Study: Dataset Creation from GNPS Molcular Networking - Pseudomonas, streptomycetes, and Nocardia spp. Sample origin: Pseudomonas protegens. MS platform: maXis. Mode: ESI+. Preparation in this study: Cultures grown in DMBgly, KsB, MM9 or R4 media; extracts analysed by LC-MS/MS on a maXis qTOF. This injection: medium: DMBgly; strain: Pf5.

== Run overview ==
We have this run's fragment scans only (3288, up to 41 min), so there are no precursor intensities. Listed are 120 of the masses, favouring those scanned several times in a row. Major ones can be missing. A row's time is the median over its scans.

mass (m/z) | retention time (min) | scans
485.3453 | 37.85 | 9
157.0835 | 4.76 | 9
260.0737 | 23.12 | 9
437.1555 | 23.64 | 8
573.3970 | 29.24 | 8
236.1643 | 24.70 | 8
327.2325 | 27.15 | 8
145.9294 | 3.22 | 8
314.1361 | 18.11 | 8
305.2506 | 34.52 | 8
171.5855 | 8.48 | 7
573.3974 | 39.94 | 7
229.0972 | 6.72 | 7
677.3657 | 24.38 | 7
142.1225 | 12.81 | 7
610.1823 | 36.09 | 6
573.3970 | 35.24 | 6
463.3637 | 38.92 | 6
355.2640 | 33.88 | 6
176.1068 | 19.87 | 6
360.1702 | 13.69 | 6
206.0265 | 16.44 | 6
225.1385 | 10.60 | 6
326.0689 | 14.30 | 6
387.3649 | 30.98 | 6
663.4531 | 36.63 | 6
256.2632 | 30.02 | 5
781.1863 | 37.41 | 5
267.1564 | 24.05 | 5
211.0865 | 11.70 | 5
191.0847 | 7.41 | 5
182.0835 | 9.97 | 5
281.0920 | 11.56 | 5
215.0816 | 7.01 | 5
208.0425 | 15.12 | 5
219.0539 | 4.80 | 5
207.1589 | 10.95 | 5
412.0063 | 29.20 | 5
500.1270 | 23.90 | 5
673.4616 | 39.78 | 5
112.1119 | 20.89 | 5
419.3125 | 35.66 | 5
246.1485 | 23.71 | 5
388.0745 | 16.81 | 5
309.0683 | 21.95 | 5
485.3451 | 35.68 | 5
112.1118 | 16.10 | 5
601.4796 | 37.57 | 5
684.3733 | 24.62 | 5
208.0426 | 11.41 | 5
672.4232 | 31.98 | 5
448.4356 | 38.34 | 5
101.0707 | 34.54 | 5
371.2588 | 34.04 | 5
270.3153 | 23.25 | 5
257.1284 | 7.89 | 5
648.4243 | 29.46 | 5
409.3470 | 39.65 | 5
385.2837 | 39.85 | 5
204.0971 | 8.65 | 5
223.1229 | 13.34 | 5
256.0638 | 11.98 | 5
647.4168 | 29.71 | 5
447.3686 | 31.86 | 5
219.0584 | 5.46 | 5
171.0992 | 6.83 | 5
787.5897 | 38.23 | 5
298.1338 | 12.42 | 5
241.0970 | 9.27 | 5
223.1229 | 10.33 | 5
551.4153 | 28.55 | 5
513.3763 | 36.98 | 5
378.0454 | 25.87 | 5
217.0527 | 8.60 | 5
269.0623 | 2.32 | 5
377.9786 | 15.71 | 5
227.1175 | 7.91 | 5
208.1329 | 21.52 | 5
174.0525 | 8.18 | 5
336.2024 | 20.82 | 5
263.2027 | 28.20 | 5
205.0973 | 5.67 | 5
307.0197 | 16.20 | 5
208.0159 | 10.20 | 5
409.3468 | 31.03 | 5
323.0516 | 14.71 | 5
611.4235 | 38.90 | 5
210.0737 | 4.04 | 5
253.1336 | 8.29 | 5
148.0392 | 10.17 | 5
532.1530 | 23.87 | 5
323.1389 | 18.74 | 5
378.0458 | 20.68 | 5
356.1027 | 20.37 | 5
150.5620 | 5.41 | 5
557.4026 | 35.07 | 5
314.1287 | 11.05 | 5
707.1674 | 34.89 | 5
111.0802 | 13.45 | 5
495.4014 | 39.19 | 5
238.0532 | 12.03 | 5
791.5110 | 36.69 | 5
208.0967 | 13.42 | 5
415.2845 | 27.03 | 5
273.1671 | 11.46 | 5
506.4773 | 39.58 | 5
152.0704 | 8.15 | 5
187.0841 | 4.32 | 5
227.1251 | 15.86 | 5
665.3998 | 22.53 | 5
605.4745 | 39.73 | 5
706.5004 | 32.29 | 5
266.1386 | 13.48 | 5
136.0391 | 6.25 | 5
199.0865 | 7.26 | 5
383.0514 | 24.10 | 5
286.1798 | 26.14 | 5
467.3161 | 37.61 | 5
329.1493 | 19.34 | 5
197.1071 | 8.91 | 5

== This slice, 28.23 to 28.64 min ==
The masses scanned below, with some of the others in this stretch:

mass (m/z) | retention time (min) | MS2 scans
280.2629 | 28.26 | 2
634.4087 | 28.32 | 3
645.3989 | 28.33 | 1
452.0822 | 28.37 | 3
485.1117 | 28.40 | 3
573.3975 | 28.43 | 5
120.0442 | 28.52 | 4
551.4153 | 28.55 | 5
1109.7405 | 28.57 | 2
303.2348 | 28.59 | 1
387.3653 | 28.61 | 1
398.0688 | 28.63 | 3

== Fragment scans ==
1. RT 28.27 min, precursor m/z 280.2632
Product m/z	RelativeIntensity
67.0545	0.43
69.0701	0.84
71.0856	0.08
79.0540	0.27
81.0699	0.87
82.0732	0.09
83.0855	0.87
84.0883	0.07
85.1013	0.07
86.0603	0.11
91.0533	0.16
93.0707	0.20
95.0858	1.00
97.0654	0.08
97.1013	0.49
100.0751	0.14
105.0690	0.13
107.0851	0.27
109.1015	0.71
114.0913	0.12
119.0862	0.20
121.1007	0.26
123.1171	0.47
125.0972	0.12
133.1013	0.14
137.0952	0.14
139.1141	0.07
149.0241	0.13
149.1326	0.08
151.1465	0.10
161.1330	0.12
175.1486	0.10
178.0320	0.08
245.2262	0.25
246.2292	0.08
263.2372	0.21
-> Assigned ions: 95.0858 C7H11+, 83.0855 C6H11+, 81.0699 C6H9+. Tentatively the lipid FA 18:2 amide (C18H33NO, [M+H]+).

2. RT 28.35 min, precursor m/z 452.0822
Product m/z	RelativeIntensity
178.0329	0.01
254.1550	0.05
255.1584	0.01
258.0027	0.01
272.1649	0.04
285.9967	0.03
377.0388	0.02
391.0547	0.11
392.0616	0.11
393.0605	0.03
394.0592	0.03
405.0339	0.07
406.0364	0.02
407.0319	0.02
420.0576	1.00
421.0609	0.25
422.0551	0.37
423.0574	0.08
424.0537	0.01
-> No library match. No formula scored well. Neutral losses: CH4O to 420.0576, C2H4O2 to 392.0616.

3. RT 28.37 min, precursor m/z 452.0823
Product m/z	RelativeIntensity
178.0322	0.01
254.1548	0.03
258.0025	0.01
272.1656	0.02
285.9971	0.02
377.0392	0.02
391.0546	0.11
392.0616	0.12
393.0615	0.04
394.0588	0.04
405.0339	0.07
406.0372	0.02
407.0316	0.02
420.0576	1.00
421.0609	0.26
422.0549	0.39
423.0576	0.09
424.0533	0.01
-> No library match. No formula scored well. Neutral losses: CH4O to 420.0576, C2H4O2 to 392.0616.

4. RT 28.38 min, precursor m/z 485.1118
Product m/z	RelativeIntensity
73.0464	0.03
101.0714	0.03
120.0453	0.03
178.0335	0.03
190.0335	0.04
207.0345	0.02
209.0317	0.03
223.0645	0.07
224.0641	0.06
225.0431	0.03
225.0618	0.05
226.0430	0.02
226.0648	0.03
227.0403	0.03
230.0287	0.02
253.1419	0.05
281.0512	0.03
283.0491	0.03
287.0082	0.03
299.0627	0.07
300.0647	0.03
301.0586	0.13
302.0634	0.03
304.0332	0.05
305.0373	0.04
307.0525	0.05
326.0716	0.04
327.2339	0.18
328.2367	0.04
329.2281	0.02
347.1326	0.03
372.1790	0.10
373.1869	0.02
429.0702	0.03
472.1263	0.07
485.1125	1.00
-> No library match. No formula scored well. Fragments with one fitting formula: 101.0714 C4H9N2O+.

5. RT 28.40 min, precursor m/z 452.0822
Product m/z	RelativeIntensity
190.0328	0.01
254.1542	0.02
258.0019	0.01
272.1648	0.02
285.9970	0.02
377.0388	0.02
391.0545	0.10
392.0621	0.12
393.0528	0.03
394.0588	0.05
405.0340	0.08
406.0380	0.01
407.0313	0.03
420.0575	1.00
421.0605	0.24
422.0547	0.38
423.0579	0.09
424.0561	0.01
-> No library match. No formula scored well. Neutral losses: CH4O to 420.0575, C2H4O2 to 392.0621.

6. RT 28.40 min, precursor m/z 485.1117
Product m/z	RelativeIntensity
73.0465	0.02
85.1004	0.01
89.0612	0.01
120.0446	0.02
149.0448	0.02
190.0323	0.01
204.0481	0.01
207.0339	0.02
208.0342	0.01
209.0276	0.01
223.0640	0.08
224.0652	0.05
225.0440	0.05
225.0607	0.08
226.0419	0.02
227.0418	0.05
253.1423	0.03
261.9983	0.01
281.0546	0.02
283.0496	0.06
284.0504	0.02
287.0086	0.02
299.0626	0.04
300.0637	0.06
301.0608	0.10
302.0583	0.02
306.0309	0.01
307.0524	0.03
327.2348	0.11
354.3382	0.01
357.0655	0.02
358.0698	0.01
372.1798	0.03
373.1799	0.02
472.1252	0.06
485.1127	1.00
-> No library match. No formula scored well. Fragments with one fitting formula: 149.0448 C5H9O5+.

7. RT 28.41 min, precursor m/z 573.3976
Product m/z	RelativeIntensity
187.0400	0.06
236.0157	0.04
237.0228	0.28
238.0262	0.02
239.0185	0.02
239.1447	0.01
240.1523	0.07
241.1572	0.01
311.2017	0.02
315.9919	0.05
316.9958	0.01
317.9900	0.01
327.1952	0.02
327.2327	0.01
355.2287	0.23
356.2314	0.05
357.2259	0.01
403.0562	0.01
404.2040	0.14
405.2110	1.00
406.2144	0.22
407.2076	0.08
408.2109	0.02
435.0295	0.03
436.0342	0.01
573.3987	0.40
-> Peaks explained: 405.2110 C18H38NaO4S2+, 355.2287 C18H36NaO3S+. Best ion formula, uncertain: C30H62NaO4S2+.

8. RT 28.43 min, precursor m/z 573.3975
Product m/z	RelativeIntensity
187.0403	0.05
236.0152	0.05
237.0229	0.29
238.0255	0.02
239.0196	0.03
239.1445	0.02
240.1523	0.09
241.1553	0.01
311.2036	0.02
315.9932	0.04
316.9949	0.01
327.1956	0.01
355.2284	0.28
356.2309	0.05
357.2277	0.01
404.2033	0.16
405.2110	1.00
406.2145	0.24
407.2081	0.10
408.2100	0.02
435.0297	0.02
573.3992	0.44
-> Assigned product ions: 405.2110 C18H38NaO4S2+, 355.2284 C18H36NaO3S+. Best ion formula, uncertain: C30H62NaO4S2+.

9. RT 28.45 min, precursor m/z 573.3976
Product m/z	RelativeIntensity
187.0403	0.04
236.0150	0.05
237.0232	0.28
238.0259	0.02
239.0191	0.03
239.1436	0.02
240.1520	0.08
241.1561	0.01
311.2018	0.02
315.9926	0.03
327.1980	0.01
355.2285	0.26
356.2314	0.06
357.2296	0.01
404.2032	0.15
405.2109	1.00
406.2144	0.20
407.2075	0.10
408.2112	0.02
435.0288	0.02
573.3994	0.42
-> Assigned ions: 405.2109 C18H38NaO4S2+, 237.0232 C6H14NaO4S2+. Best ion formula, uncertain: C30H62NaO4S2+.

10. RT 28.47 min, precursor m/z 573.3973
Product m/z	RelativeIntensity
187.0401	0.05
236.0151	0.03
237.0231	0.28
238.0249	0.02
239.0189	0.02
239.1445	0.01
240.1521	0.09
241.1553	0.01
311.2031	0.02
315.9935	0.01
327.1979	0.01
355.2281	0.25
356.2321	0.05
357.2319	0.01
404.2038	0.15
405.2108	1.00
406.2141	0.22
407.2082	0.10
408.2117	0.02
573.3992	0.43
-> Assigned ions: 405.2108 C18H38NaO4S2+, 355.2281 C18H36NaO3S+, 237.0231 C6H14NaO4S2+. Best ion formula, uncertain: C30H62NaO4S2+.

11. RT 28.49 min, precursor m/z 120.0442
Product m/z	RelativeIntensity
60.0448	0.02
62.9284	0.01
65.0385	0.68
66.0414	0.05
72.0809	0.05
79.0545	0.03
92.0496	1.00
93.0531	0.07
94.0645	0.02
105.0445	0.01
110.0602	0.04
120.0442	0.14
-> Fragment formulas: 92.0496 C6H6N+, 65.0385 C5H5+. Likely 2-Aminobenzoic acid, Nc1ccccc1C(=O)O or a close isomer (C7H7NO2, [M+H-H2O]+).
Structure candidates for C7H7NO2 [M+H-H2O]+, most likely first: 0.47 2-Aminobenzoic acid, Nc1ccccc1C(=O)O; 0.53 something else

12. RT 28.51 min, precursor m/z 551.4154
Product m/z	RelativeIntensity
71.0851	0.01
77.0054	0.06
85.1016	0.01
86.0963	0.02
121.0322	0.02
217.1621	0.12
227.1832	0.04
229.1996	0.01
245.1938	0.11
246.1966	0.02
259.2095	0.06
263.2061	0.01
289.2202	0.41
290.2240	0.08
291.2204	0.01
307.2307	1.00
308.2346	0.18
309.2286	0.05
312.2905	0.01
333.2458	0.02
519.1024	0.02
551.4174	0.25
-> Assigned ions: 307.2307 C16H35O3S+, 289.2202 C16H33O2S+, 245.1938 C14H29OS+, 217.1621 C12H25OS+. Likely formula C30H62O4S2 ([M+H]+, ion C30H63O4S2+).
Structure candidates for C30H62O4S2 [M+H]+, most likely first: 0.19 CCCCCCCCCCCCS(=O)CCOCCOCCS(=O)CCCCCCCCCCCC (in silico); 0.81 something else

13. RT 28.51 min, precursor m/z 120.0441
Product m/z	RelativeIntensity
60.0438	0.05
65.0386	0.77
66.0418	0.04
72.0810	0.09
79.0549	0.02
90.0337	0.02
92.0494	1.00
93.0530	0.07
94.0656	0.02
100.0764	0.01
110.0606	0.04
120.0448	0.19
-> Fragment formulas: 92.0494 C6H6N+, 65.0386 C5H5+. Likely 2-Aminobenzoic acid, Nc1ccccc1C(=O)O or a close isomer (C7H7NO2, [M+H-H2O]+).
Structure candidates for C7H7NO2 [M+H-H2O]+, most likely first: 0.47 2-Aminobenzoic acid, Nc1ccccc1C(=O)O; 0.53 something else

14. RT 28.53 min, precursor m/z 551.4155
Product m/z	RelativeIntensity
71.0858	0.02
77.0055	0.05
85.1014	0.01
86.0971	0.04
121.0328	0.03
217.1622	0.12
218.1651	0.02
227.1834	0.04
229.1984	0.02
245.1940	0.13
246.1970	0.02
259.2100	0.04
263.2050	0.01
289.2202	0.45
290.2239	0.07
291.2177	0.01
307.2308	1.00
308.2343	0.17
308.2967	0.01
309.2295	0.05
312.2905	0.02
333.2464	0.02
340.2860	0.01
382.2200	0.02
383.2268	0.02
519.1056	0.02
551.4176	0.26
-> Peaks explained: 307.2308 C16H35O3S+, 289.2202 C16H33O2S+, 245.1940 C14H29OS+. Likely formula C30H62O4S2 ([M+H]+, ion C30H63O4S2+).
Structure candidates for C30H62O4S2 [M+H]+, most likely first: 0.19 CCCCCCCCCCCCS(=O)CCOCCOCCS(=O)CCCCCCCCCCCC (in silico); 0.81 something else

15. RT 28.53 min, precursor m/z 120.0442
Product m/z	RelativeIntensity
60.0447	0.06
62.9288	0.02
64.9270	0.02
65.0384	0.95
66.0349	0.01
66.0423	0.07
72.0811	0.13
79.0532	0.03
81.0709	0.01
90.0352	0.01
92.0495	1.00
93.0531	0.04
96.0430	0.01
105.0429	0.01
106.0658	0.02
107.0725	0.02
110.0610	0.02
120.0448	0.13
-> Best ion formula, uncertain: C7H6NO+. May be an in-source fragment.

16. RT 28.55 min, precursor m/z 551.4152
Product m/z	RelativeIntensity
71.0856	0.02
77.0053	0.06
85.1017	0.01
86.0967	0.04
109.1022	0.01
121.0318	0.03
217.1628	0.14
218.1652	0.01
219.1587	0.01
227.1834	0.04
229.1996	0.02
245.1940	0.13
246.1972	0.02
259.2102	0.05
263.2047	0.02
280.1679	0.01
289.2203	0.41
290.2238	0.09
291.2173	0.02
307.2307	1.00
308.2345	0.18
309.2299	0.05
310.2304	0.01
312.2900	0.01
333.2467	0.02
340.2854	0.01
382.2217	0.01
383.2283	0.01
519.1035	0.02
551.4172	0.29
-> Assigned ions: 307.2307 C16H35O3S+, 289.2203 C16H33O2S+, 259.2102 C15H31OS+, 245.1940 C14H29OS+, 217.1628 C12H25OS+, 77.0053 C2H5OS+. Likely formula C30H62O4S2 ([M+H]+, ion C30H63O4S2+).
Structure candidates for C30H62O4S2 [M+H]+, most likely first: 0.19 CCCCCCCCCCCCS(=O)CCOCCOCCS(=O)CCCCCCCCCCCC (in silico); 0.81 something else

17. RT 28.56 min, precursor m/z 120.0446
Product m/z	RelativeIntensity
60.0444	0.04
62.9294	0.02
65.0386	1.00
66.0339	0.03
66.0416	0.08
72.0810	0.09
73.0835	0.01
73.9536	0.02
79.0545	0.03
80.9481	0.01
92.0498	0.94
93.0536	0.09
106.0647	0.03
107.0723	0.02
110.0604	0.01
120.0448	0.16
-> Fragment formulas: 92.0498 C6H6N+, 65.0386 C5H5+. Likely 2-Aminobenzoic acid, Nc1ccccc1C(=O)O or a close isomer (C7H7NO2, [M+H-H2O]+).
Structure candidates for C7H7NO2 [M+H-H2O]+, most likely first: 0.47 2-Aminobenzoic acid, Nc1ccccc1C(=O)O; 0.53 something else

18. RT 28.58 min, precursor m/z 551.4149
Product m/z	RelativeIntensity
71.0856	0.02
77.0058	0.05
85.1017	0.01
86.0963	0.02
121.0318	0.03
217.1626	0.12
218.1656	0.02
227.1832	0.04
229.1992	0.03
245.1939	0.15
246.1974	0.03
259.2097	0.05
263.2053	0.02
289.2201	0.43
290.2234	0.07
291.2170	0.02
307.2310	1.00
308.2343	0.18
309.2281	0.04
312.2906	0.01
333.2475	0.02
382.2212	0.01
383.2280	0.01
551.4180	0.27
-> Likely formula C30H62O4S2 ([M+H]+, ion C30H63O4S2+).
Structure candidates for C30H62O4S2 [M+H]+, most likely first: 0.19 CCCCCCCCCCCCS(=O)CCOCCOCCS(=O)CCCCCCCCCCCC (in silico); 0.81 something else

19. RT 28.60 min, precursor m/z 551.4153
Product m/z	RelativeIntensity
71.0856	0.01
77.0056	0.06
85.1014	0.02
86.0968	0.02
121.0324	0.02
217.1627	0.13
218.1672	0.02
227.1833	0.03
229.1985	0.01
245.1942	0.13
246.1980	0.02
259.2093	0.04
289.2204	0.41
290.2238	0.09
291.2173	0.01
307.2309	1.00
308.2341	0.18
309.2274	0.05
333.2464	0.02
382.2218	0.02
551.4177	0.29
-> Assigned product ions: 307.2309 C16H35O3S+, 289.2204 C16H33O2S+, 245.1942 C14H29OS+, 217.1627 C12H25OS+. Likely formula C30H62O4S2 ([M+H]+, ion C30H63O4S2+).
Structure candidates for C30H62O4S2 [M+H]+, most likely first: 0.19 CCCCCCCCCCCCS(=O)CCOCCOCCS(=O)CCCCCCCCCCCC (in silico); 0.81 something else

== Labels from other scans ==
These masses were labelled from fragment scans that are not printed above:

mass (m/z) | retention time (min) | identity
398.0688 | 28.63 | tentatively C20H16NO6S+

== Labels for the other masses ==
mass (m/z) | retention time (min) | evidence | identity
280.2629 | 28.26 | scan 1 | tentatively FA 18:2 amide, C18H33NO [M+H]+
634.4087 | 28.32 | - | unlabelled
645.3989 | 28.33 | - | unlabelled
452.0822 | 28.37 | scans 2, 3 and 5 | unlabelled
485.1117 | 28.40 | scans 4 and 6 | unlabelled
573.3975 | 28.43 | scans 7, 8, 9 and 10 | tentatively C30H62NaO4S2+
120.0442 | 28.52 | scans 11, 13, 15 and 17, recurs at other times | likely 2-Aminobenzoic acid or an isomer, C7H7NO2 [M+H-H2O]+ (perhaps background, or a peak's tail)
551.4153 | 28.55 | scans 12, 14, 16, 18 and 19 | probably C30H62O4S2 [M+H]+
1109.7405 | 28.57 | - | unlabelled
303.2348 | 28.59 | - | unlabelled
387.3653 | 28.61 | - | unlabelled